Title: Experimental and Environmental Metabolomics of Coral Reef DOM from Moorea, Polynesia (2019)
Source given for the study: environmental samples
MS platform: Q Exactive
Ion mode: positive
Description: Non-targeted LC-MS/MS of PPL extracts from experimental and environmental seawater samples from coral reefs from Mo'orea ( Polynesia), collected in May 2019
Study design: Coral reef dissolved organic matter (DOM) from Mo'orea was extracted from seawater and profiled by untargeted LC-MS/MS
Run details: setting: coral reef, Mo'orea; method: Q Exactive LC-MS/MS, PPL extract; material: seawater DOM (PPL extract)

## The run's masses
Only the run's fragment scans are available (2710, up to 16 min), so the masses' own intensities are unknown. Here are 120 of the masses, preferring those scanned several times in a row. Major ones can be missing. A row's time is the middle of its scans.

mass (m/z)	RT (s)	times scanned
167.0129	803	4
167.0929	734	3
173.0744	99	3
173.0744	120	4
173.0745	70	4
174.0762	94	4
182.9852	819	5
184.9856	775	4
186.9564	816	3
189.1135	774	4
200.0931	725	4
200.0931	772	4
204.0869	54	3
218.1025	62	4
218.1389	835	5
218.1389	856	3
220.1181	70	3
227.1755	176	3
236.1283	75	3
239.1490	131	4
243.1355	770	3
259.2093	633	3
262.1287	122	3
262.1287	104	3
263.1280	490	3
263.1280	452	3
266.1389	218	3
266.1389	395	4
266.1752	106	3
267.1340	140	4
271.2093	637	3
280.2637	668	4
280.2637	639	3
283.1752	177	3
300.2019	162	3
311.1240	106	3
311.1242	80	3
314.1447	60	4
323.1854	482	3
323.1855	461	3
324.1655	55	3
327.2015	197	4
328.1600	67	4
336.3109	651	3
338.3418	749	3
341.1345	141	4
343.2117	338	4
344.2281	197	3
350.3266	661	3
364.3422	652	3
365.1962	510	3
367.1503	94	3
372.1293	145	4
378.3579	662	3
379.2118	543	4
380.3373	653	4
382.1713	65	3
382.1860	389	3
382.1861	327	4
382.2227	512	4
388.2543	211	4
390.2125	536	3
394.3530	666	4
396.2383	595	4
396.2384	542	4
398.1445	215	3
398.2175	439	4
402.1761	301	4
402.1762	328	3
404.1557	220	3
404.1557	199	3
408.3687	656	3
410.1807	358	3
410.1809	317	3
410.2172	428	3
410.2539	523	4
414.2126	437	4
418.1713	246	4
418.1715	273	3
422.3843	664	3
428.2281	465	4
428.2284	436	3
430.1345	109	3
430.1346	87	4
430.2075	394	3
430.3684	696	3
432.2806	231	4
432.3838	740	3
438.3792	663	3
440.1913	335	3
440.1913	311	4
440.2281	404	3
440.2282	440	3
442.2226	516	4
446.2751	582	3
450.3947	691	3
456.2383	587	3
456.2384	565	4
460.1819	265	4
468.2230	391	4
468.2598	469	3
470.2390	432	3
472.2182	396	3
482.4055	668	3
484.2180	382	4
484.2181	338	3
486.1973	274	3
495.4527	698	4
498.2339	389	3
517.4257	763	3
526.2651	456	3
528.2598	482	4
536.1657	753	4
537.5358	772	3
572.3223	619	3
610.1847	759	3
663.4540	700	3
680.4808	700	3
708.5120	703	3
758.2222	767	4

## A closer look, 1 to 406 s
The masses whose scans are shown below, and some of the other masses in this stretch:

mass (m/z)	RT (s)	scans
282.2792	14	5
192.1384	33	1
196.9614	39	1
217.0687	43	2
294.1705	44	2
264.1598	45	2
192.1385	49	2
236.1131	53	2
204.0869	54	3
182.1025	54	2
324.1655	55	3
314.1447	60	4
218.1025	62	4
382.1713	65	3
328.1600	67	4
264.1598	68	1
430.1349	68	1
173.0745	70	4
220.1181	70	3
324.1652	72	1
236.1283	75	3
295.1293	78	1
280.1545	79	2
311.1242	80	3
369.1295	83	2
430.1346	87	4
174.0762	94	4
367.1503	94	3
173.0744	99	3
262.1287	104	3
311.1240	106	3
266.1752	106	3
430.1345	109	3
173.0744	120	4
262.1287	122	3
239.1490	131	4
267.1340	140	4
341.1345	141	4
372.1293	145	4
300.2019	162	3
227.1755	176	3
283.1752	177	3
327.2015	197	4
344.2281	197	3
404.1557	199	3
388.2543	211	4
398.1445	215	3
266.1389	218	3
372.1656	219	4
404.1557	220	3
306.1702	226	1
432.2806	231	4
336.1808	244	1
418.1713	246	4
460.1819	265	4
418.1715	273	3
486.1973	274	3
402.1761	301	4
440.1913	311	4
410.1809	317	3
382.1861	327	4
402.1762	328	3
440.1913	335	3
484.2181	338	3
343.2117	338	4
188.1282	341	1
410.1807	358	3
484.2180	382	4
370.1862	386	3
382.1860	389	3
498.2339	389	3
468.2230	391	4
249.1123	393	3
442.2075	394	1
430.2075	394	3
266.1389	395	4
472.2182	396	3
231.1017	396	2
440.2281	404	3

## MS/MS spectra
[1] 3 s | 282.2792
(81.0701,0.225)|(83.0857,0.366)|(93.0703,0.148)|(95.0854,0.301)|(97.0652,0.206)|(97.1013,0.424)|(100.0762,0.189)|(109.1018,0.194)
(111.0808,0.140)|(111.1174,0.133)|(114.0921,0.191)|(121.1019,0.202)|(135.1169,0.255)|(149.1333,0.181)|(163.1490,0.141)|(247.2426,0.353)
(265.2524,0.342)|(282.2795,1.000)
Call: Ion C18H36NO+, likely [M+H]+ of C18H35NO; structure open.
Fragment ions:
  282.2795: C18H36NO+ precursor
  265.2524: C18H33O+ loss of NH3
  247.2426: C18H31+ loss of H2O + NH3
  149.1333: C11H17+
  135.1169: C10H15+
  121.1019: C9H13+
  114.0921: C6H12NO+ loss of C12H24
  111.1174: C8H15+ loss of C10H21NO
  111.0808: C7H11O+ loss of C11H25N
  109.1018: C8H13+ loss of C10H23NO
  100.0762: C5H10NO+ loss of C13H26
  97.1013: C7H13+ loss of C11H23NO
  97.0652: C6H9O+ loss of C12H27N
  95.0854: C7H11+ loss of C11H25NO
  93.0703: C7H9+
  83.0857: C6H11+ loss of C12H25NO
  81.0701: C6H9+

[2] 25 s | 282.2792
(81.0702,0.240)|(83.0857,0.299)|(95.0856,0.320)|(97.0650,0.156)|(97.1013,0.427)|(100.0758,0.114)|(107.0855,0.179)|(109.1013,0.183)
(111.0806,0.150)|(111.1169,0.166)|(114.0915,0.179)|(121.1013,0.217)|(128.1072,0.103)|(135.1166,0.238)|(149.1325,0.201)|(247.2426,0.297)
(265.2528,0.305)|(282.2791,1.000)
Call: Tentatively the lipid FA 18:1 amide (C18H35NO, [M+H]+).
Fragment ions:
  282.2791: C18H36NO+ precursor
  265.2528: C18H33O+ loss of NH3
  247.2426: C18H31+ loss of H2O + NH3
  149.1325: C11H17+
  135.1166: C10H15+
  128.1072: C7H14NO+ loss of C11H22
  121.1013: C9H13+
  114.0915: C6H12NO+ loss of C12H24
  111.1169: C8H15+ loss of C10H21NO
  111.0806: C7H11O+ loss of C11H25N
  109.1013: C8H13+ loss of C10H23NO
  107.0855: C8H11+
  100.0758: C5H10NO+ loss of C13H26
  97.1013: C7H13+ loss of C11H23NO
  97.0650: C6H9O+ loss of C12H27N
  95.0856: C7H11+ loss of C11H25NO
  83.0857: C6H11+ loss of C12H25NO
  81.0702: C6H9+

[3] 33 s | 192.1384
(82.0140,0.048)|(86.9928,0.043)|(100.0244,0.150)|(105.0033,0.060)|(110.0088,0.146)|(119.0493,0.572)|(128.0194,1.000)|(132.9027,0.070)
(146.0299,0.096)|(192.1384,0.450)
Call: Ion formula C12H18NO+; adduct and structure open. Some main peaks are unassigned, so the spectrum may be mixed.

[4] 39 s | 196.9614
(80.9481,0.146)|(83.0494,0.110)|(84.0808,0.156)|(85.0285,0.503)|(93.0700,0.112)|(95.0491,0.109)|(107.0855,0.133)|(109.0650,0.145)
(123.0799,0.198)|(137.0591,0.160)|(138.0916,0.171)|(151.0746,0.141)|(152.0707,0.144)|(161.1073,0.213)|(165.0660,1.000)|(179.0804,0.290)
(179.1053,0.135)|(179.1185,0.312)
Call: Reads as inorganic or metal-containing ion. A better scan would help confirm this.

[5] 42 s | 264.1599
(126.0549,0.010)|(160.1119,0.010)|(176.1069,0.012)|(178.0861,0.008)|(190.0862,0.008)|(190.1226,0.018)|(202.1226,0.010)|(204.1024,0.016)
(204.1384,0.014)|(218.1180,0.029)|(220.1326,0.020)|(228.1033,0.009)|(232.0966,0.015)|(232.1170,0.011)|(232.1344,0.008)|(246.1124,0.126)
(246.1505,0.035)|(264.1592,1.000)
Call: Ion formula C15H22NO3+; adduct and structure open.

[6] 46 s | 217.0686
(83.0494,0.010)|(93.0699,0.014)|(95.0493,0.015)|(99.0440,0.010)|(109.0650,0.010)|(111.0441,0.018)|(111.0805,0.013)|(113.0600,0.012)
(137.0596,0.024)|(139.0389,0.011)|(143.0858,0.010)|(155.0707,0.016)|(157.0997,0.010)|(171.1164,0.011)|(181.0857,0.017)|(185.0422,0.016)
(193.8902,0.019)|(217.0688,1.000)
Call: Best ion formula, uncertain: C7H14NaO6+. A better scan would help confirm this.

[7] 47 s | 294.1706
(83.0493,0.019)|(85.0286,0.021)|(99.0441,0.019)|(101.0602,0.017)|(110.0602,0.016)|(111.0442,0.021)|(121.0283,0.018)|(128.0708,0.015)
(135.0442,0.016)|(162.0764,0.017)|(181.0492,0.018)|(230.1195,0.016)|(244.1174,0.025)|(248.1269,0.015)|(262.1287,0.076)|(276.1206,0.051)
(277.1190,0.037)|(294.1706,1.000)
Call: Best ion formula, uncertain: C16H24NO4+.
Fragment ions:
  294.1706: C16H24NO4+ precursor
  181.0492: C9H9O4+ loss of C7H15N
  162.0764: C6H12NO4+ loss of C10H12
  135.0442: C8H7O2+ loss of C8H17NO2
  128.0708: C6H10NO2+ loss of C10H14O2
  121.0283: C7H5O2+ loss of C9H19NO2
  111.0442: C6H7O2+ loss of C10H17NO2
  110.0602: C6H8NO+ loss of C10H16O3
  101.0602: C5H9O2+ loss of C11H15NO2
  99.0441: C5H7O2+ loss of C11H17NO2
  85.0286: C4H5O2+
  83.0493: C5H7O+

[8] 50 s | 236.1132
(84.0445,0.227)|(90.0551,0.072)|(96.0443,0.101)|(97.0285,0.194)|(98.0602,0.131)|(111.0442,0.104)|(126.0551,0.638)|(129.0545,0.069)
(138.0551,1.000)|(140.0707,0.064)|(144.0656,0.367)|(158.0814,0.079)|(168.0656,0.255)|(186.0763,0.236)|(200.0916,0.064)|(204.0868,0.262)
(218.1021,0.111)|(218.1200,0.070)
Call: [M+H]+ of C9H17NO6; probably Methyl 2-acetamido-2-deoxy-glucopyranoside, COC1OC(CO)C(O)C(O)C1NC(C)=O or a near isomer. Class: Organooxygen compounds.
Fragment ions:
  218.1021: C9H16NO5+ loss of H2O
  204.0868: C8H14NO5+ loss of CH4O
  200.0916: C9H14NO4+ loss of 2 H2O
  186.0763: C8H12NO4+
  168.0656: C8H10NO3+
  158.0814: C7H12NO3+ loss of C2H6O3
  144.0656: C6H10NO3+ loss of C3H8O3
  140.0707: C7H10NO2+
  138.0551: C7H8NO2+
  129.0545: C6H9O3+ loss of C3H9NO3
  126.0551: C6H8NO2+
  111.0442: C6H7O2+
  98.0602: C5H8NO+ loss of C4H10O5
  97.0285: C5H5O2+
  96.0443: C5H6NO+
  90.0551: C3H8NO2+ loss of C6H10O4
  84.0445: C4H6NO+ loss of C5H12O5

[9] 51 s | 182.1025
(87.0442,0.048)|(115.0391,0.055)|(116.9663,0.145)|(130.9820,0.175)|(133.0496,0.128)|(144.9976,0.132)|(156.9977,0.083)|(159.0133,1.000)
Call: Ion C6H16NO5+, likely [M+NH4]+ of C6H12O5; structure open. Some main peaks are unassigned, so the spectrum may be mixed.

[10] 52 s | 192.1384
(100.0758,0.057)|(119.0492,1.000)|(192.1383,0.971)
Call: Ion formula C12H18NO+; adduct and structure open. Class: Benzene and substituted derivatives. A better scan would help confirm this.
Fragment ions:
  192.1383: C12H18NO+ precursor
  119.0492: C8H7O+ loss of C4H11N
  100.0758: C5H10NO+ loss of C7H8

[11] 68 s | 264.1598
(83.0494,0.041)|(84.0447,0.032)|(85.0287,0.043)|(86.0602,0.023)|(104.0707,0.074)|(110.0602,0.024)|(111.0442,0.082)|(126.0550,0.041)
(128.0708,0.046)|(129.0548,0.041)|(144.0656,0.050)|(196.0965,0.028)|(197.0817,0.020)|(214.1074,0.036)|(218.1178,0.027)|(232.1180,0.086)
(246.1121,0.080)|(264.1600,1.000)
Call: Ion formula C15H22NO3+; adduct and structure open.
Fragment ions:
  264.1600: C15H22NO3+ precursor
  218.1178: C13H16NO2+ loss of C2H6O
  196.0965: C10H14NO3+ loss of C5H8
  144.0656: C6H10NO3+ loss of C9H12
  129.0548: C6H9O3+ loss of C9H13N
  128.0708: C6H10NO2+ loss of C9H12O
  126.0550: C6H8NO2+ loss of C9H14O
  111.0442: C6H7O2+ loss of C9H15NO
  110.0602: C6H8NO+ loss of C9H14O2
  104.0707: C4H10NO2+ loss of C11H12O
  86.0602: C4H8NO+ loss of C11H14O2
  85.0287: C4H5O2+ loss of C11H17NO
  84.0447: C4H6NO+ loss of C11H16O2
  83.0494: C5H7O+ loss of C10H15NO2

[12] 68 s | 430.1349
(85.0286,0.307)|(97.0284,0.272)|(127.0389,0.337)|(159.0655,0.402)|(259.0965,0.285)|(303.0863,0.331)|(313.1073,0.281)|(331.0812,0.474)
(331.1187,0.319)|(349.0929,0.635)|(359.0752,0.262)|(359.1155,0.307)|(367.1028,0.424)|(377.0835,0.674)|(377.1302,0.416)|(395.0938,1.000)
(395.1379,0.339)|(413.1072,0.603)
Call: Ion C18H24NO11+, likely [M+NH4]+ of C18H20O11; structure open.
Fragment ions:
  413.1072: C18H21O11+ loss of NH3
  367.1028: C17H19O9+ loss of CH5NO2
  349.0929: C17H17O8+
  331.0812: C17H15O7+
  303.0863: C16H15O6+
  259.0965: C15H15O4+ loss of C3H9NO7
  159.0655: C7H11O4+
  127.0389: C6H7O3+
  97.0284: C5H5O2+
  85.0286: C4H5O2+

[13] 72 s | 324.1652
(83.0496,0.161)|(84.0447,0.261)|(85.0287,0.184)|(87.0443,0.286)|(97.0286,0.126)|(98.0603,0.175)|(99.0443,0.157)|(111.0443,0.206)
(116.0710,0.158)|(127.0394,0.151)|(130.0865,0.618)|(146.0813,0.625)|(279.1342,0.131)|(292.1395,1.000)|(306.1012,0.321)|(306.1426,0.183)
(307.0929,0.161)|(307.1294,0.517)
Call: Best ion formula, uncertain: C13H26NO8+.
Fragment ions:
  292.1395: C12H22NO7+ loss of CH4O
  146.0813: C6H12NO3+ loss of C7H14O5
  130.0865: C6H12NO2+ loss of C7H14O6
  127.0394: C6H7O3+
  116.0710: C5H10NO2+
  111.0443: C6H7O2+
  99.0443: C5H7O2+
  98.0603: C5H8NO+
  97.0286: C5H5O2+
  87.0443: C4H7O2+
  85.0287: C4H5O2+
  84.0447: C4H6NO+
  83.0496: C5H7O+

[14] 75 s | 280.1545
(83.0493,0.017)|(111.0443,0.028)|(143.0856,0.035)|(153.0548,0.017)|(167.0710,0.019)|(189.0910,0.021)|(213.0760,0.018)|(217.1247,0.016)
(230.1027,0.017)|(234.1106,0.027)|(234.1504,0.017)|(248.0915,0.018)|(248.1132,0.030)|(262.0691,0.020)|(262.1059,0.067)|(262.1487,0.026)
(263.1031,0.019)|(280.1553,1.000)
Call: Best ion formula, uncertain: C15H22NO4+.
Fragment ions:
  280.1553: C15H22NO4+ precursor
  189.0910: C12H13O2+ loss of C3H9NO2
  167.0710: C9H11O3+ loss of C6H11NO
  153.0548: C8H9O3+ loss of C7H13NO
  143.0856: C11H11+ loss of C4H11NO4
  111.0443: C6H7O2+ loss of C9H15NO2
  83.0493: C5H7O+ loss of C10H15NO3

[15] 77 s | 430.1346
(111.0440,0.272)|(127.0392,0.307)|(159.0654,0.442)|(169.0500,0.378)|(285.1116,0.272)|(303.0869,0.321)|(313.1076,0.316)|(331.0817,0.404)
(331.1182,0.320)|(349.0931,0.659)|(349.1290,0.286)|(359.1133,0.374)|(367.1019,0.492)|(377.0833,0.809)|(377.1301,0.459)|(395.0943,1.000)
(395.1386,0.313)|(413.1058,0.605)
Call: Ion C18H24NO11+, likely [M+NH4]+ of C18H20O11; structure open.
Fragment ions:
  367.1019: C17H19O9+ loss of CH5NO2
  349.0931: C17H17O8+
  331.0817: C17H15O7+
  303.0869: C16H15O6+
  285.1116: C17H17O4+
  169.0500: C8H9O4+
  159.0654: C7H11O4+
  127.0392: C6H7O3+
  111.0440: C6H7O2+

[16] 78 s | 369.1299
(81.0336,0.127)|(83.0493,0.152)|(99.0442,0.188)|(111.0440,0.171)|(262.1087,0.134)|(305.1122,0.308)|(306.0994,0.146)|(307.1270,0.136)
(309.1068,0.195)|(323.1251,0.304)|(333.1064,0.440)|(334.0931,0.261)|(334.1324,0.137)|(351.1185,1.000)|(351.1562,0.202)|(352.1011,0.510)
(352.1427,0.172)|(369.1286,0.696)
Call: Ion C16H21N2O8+, likely [M+H]+ of C16H20N2O8; structure open. A better scan would help confirm this.
Fragment ions:
  369.1286: C16H21N2O8+ precursor
  351.1185: C16H19N2O7+ loss of H2O
  334.0931: C16H16NO7+ loss of H2O + NH3
  323.1251: C15H19N2O6+ loss of CH2O2
  111.0440: C6H7O2+
  99.0442: C5H7O2+
  83.0493: C5H7O+
  81.0336: C5H5O+

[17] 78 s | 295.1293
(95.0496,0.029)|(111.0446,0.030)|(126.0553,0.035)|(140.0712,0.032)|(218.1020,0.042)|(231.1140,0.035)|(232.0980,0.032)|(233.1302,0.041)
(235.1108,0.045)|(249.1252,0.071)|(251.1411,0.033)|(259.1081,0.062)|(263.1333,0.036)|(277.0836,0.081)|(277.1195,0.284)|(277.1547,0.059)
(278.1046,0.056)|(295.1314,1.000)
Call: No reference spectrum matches. Candidate ion formulas, none certain: C14H19N2O5+ 0.91. The first would be C14H18N2O5 as [M+H]+. Under C14H19N2O5+: peaks explained: 277.1195 C14H17N2O4+, 259.1081 C14H15N2O3+, 232.0980 C13H14NO3+, 231.1140 C13H15N2O2+, 218.1020 C9H16NO5+, 140.0712 C7H10NO2+, 126.0553 C6H8NO2+, 111.0446 C6H7O2+, 95.0496 C6H7O+. Mass differences fit H2O to 277.1195, 2 H2O to 259.1081, CH2O2 + H2O to 231.1140.

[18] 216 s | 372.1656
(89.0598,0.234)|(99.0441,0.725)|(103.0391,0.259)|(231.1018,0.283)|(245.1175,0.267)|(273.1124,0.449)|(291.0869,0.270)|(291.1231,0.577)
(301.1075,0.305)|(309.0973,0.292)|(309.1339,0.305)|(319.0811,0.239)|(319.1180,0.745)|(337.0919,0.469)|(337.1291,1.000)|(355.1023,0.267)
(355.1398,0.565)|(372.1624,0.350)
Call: Ion C17H26NO8+, likely [M+NH4]+ of C17H22O8; structure open.
Fragment ions:
  372.1624: C17H26NO8+ precursor
  355.1398: C17H23O8+ loss of NH3
  337.1291: C17H21O7+ loss of H2O + NH3
  319.1180: C17H19O6+ loss of 2 H2O + NH3
  309.1339: C16H21O6+ loss of CH5NO2
  309.0973: C15H17O7+
  301.1075: C17H17O5+
  291.1231: C16H19O5+
  291.0869: C15H15O6+
  273.1124: C16H17O4+
  245.1175: C15H17O3+
  231.1018: C14H15O3+
  103.0391: C4H7O3+
  99.0441: C5H7O2+
  89.0598: C4H9O2+

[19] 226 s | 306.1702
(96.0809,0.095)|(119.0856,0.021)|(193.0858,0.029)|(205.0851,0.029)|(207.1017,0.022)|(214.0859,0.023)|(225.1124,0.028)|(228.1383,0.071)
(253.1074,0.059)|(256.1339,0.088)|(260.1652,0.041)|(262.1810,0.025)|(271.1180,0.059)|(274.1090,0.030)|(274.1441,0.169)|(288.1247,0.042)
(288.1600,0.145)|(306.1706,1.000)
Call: Ion C17H24NO4+, likely [M+H]+ of C17H23NO4; structure open.
Fragment ions:
  306.1706: C17H24NO4+ precursor
  288.1600: C17H22NO3+ loss of H2O
  274.1441: C16H20NO3+ loss of CH4O
  262.1810: C16H24NO2+ loss of CO2
  260.1652: C16H22NO2+ loss of CH2O2
  256.1339: C16H18NO2+
  228.1383: C15H18NO+ loss of C2H6O3
  225.1124: C12H17O4+ loss of C5H7N
  207.1017: C12H15O3+ loss of C5H9NO
  193.0858: C11H13O3+ loss of C6H11NO
  119.0856: C9H11+ loss of C8H13NO4
  96.0809: C6H10N+

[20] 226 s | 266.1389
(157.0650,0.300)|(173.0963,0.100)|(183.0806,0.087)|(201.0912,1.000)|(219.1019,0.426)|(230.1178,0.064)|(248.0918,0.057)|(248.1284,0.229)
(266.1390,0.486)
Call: Ion formula C14H20NO4+; adduct and structure open.
Fragment ions:
  266.1390: C14H20NO4+ precursor
  248.1284: C14H18NO3+ loss of H2O
  230.1178: C14H16NO2+ loss of 2 H2O
  219.1019: C13H15O3+ loss of CH5NO
  201.0912: C13H13O2+
  183.0806: C13H11O+
  173.0963: C12H13O+ loss of C2H7NO3
  157.0650: C11H9O+

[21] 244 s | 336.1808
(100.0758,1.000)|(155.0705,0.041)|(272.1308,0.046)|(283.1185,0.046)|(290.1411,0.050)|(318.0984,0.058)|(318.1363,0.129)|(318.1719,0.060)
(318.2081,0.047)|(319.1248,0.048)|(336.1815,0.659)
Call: Best ion formula, uncertain: C18H26NO5+.
Fragment ions:
  336.1815: C18H26NO5+ precursor
  155.0705: C8H11O3+ loss of C10H15NO2
  100.0758: C5H10NO+
Chance of each structure for C18H25NO5 [M+H]+:
  5-morpholin-4-yl-1-(3,4,5-trimethoxyphenyl)pent-1-en-3-one, COc1cc(C=CC(=O)CCN2CCOCC2)cc(OC)c1OC 0.29
  other 0.71

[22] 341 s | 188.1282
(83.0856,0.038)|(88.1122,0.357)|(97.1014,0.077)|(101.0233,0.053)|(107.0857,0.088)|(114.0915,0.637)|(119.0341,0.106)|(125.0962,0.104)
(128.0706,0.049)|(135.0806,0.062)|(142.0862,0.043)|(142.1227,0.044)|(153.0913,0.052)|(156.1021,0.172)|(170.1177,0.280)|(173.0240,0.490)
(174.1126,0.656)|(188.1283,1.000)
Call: Ion C9H18NO3+, likely [M+H]+ of C9H17NO3; structure open.
Fragment ions:
  188.1283: C9H18NO3+ precursor
  174.1126: C8H16NO3+ loss of CH2
  170.1177: C9H16NO2+ loss of H2O
  156.1021: C8H14NO2+ loss of CH4O
  153.0913: C9H13O2+ loss of H2O + NH3
  142.1227: C8H16NO+ loss of CH2O2
  142.0862: C7H12NO2+ loss of C2H6O
  135.0806: C9H11O+ loss of 2 H2O + NH3
  128.0706: C6H10NO2+ loss of C3H8O
  125.0962: C8H13O+ loss of CH5NO2
  114.0915: C6H12NO+ loss of C3H6O2
  107.0857: C8H11+
  101.0233: C4H5O3+ loss of C5H13N
  97.1014: C7H13+ loss of C2H5NO3
  88.1122: C5H14N+ loss of C4H4O3
  83.0856: C6H11+ loss of C3H7NO3
Chance of each structure for C9H17NO3 [M+H]+:
  methyl 3-(3-methylbutylamino)-3-oxopropanoate, COC(=O)CC(=O)NCCC(C)C 0.11
  other 0.89

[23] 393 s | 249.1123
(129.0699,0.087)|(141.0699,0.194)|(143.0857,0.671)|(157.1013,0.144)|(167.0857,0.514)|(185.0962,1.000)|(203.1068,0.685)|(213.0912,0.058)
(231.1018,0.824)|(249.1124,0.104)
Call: Level 3: related to the [M+H]+ ion of 14-Hydroxy-Parthenolide, C=C1C(=O)OC2C1CCC(CO)=CCCC1(C)OC21, with -CH4 (-16.0313 Da). That gives C14H16O4 ([M+H]+). The scaffold is a hypothesis.
Fragment ions:
  249.1124: C14H17O4+ precursor
  231.1018: C14H15O3+ loss of H2O
  213.0912: C14H13O2+ loss of 2 H2O
  203.1068: C13H15O2+ loss of CH2O2
  185.0962: C13H13O+ loss of CH2O2 + H2O
  167.0857: C13H11+
  157.1013: C12H13+ loss of C2H4O4
  143.0857: C11H11+ loss of C3H6O4
  141.0699: C11H9+ loss of C3H8O4
  129.0699: C10H9+ loss of C4H8O4

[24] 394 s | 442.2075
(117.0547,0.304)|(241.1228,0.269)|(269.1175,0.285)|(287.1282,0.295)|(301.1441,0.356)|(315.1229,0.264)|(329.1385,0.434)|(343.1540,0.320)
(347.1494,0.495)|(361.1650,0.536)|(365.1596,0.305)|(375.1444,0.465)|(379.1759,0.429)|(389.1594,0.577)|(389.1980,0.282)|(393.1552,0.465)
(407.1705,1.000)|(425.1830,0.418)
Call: Ion C21H32NO9+, likely [M+NH4]+ of C21H28O9; structure open.
Fragment ions:
  407.1705: C21H27O8+ loss of H2O + NH3
  393.1552: C20H25O8+
  389.1594: C21H25O7+ loss of 2 H2O + NH3
  379.1759: C20H27O7+ loss of CH5NO2
  375.1444: C20H23O7+
  365.1596: C19H25O7+ loss of C2H7NO2
  361.1650: C20H25O6+
  347.1494: C19H23O6+
  343.1540: C20H23O5+
  329.1385: C19H21O5+
  315.1229: C18H19O5+
  301.1441: C18H21O4+
  241.1228: C16H17O2+
  117.0547: C5H9O3+

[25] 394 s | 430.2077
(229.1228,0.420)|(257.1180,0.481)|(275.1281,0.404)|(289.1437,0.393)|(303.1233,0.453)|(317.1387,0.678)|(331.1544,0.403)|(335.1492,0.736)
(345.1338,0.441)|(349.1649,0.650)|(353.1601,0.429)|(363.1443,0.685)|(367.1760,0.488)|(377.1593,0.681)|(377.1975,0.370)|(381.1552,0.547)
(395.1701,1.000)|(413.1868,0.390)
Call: Ion C20H32NO9+, likely [M+NH4]+ of C20H28O9; structure open.
Fragment ions:
  395.1701: C20H27O8+ loss of H2O + NH3
  381.1552: C19H25O8+
  377.1593: C20H25O7+ loss of 2 H2O + NH3
  367.1760: C19H27O7+ loss of CH5NO2
  363.1443: C19H23O7+
  353.1601: C18H25O7+ loss of C2H7NO2
  349.1649: C19H25O6+
  345.1338: C19H21O6+
  335.1492: C18H23O6+
  331.1544: C19H23O5+
  317.1387: C18H21O5+
  303.1233: C17H19O5+
  289.1437: C17H21O4+
  229.1228: C15H17O2+

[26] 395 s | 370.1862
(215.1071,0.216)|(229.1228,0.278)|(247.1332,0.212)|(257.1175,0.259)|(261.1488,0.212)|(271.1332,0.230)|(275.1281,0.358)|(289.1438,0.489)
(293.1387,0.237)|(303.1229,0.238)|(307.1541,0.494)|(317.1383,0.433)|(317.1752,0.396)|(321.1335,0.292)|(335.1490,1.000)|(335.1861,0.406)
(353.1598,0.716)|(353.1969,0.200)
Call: Ion C18H28NO7+, likely [M+NH4]+ of C18H24O7; structure open.
Fragment ions:
  353.1598: C18H25O7+ loss of NH3
  335.1490: C18H23O6+ loss of H2O + NH3
  321.1335: C17H21O6+
  317.1383: C18H21O5+ loss of 2 H2O + NH3
  307.1541: C17H23O5+ loss of CH5NO2
  303.1229: C17H19O5+
  293.1387: C16H21O5+ loss of C2H7NO2
  289.1438: C17H21O4+
  275.1281: C16H19O4+
  271.1332: C17H19O3+
  261.1488: C16H21O3+ loss of C2H7NO4
  257.1175: C16H17O3+
  247.1332: C15H19O3+ loss of C3H9NO4
  229.1228: C15H17O2+

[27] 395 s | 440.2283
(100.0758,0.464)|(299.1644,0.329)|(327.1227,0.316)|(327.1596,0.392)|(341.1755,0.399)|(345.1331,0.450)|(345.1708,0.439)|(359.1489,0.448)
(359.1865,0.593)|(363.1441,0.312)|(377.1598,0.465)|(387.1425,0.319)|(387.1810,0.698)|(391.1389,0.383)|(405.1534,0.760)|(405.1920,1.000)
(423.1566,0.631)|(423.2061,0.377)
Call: Ion formula C22H34NO8+; adduct and structure open.
Fragment ions:
  405.1920: C22H29O7+ loss of H2O + NH3
  387.1810: C22H27O6+ loss of 2 H2O + NH3
  377.1598: C20H25O7+
  363.1441: C19H23O7+
  359.1865: C21H27O5+
  359.1489: C20H23O6+
  345.1708: C20H25O5+
  345.1331: C19H21O6+
  341.1755: C21H25O4+
  327.1596: C20H23O4+
  327.1227: C19H19O5+
  299.1644: C19H23O3+

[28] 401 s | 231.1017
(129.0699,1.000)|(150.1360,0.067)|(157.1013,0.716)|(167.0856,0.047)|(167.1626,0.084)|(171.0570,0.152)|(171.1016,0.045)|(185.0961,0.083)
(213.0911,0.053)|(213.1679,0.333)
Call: Elutes with scan 23, and the two masses fit one molecule, C14H16O4, as [M+H]+ there and [M+H-H2O]+ here. Without that clue: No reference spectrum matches. No confident formula. Mass differences fit C2H2O3 to 157.1013. Small ions: 157.1013 C12H13+, 129.0699 C10H9+.

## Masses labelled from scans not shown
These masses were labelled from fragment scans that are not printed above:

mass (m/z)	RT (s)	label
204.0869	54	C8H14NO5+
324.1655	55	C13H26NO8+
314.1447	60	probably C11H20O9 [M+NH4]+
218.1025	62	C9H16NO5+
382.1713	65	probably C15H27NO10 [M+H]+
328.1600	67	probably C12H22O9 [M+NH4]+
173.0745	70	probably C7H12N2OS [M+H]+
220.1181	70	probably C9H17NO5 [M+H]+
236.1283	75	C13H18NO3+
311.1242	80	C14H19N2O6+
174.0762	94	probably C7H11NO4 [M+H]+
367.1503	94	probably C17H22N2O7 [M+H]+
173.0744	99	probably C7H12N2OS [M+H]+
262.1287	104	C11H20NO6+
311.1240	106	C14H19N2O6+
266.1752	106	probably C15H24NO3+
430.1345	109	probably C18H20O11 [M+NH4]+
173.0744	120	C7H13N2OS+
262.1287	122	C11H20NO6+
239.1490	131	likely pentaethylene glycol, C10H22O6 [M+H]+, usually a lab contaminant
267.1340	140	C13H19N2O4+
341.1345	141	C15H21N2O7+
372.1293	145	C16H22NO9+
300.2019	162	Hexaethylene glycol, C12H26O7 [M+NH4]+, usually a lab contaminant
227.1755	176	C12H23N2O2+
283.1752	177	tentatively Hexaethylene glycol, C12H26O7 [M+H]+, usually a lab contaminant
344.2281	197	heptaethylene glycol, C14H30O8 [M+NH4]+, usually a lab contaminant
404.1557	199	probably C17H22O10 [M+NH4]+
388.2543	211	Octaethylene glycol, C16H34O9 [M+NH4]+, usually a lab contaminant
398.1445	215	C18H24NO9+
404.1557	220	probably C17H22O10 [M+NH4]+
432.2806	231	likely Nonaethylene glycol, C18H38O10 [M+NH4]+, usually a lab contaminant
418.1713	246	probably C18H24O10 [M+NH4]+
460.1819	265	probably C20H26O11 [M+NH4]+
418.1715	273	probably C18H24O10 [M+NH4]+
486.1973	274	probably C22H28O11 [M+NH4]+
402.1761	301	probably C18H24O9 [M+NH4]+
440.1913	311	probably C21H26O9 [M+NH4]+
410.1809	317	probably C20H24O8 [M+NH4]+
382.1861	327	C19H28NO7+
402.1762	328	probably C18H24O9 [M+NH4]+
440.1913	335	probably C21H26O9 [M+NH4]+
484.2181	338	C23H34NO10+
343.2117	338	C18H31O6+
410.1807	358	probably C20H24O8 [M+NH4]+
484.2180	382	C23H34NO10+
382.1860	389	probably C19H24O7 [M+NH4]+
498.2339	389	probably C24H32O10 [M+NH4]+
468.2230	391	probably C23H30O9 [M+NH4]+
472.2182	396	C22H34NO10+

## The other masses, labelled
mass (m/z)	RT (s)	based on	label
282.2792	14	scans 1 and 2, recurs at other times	tentatively FA 18:1 amide, C18H35NO [M+H]+, usually a lab contaminant (perhaps background, or a peak's tail)
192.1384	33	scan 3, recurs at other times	probably C12H18NO+ (the spectrum may be mixed) (perhaps background, or a peak's tail)
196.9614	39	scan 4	probably an inorganic or metal-containing ion
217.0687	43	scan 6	tentatively C7H14NaO6+
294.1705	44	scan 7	tentatively C16H24NO4+
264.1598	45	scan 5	probably C15H22NO3+
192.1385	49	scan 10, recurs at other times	probably C12H18NO+ (perhaps background, or a peak's tail)
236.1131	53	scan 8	likely Methyl 2-acetamido-2-deoxy-glucopyranoside or an isomer, C9H17NO6 [M+H]+
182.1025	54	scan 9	probably C6H12O5 [M+NH4]+ (the spectrum may be mixed)
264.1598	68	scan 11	C15H22NO3+
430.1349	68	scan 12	probably C18H20O11 [M+NH4]+
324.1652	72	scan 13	tentatively C13H26NO8+
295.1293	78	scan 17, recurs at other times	unknown (perhaps background, or a peak's tail)
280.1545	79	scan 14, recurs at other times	tentatively C15H22NO4+ (perhaps background, or a peak's tail)
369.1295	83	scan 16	probably C16H20N2O8 [M+H]+
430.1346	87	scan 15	probably C18H20O11 [M+NH4]+
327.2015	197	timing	probably [M+H]+ of the molecule that gives 344.2281 (heptaethylene glycol), usually a lab contaminant
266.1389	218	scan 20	C14H20NO4+
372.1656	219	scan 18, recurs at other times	probably C17H22O8 [M+NH4]+ (perhaps background, or a peak's tail)
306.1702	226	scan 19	probably C17H23NO4 [M+H]+
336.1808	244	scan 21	tentatively C18H26NO5+
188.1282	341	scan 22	probably C9H17NO3 [M+H]+
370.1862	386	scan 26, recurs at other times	probably C18H24O7 [M+NH4]+ (perhaps background, or a peak's tail)
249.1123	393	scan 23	probably C14H16O4 [M+H]+
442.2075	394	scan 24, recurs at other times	probably C21H28O9 [M+NH4]+ (perhaps background, or a peak's tail)
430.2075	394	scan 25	probably C20H28O9 [M+NH4]+
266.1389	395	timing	probably [M+NH4]+ of the molecule that gives 249.1123 (C14H16O4)
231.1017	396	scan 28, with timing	probably [M+H-H2O]+ of the molecule that gives 249.1123 (C14H16O4)
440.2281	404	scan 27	C22H34NO8+

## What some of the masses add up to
- At 197 s, 2 masses probably come from one molecule, heptaethylene glycol (C14H30O8), usually a lab contaminant: 344.2281 [M+NH4]+ and 327.2015 [M+H]+.
- At 393 s, 3 masses probably come from one molecule, C14H16O4: 249.1123 [M+H]+, 266.1389 [M+NH4]+ and 231.1017 [M+H-H2O]+.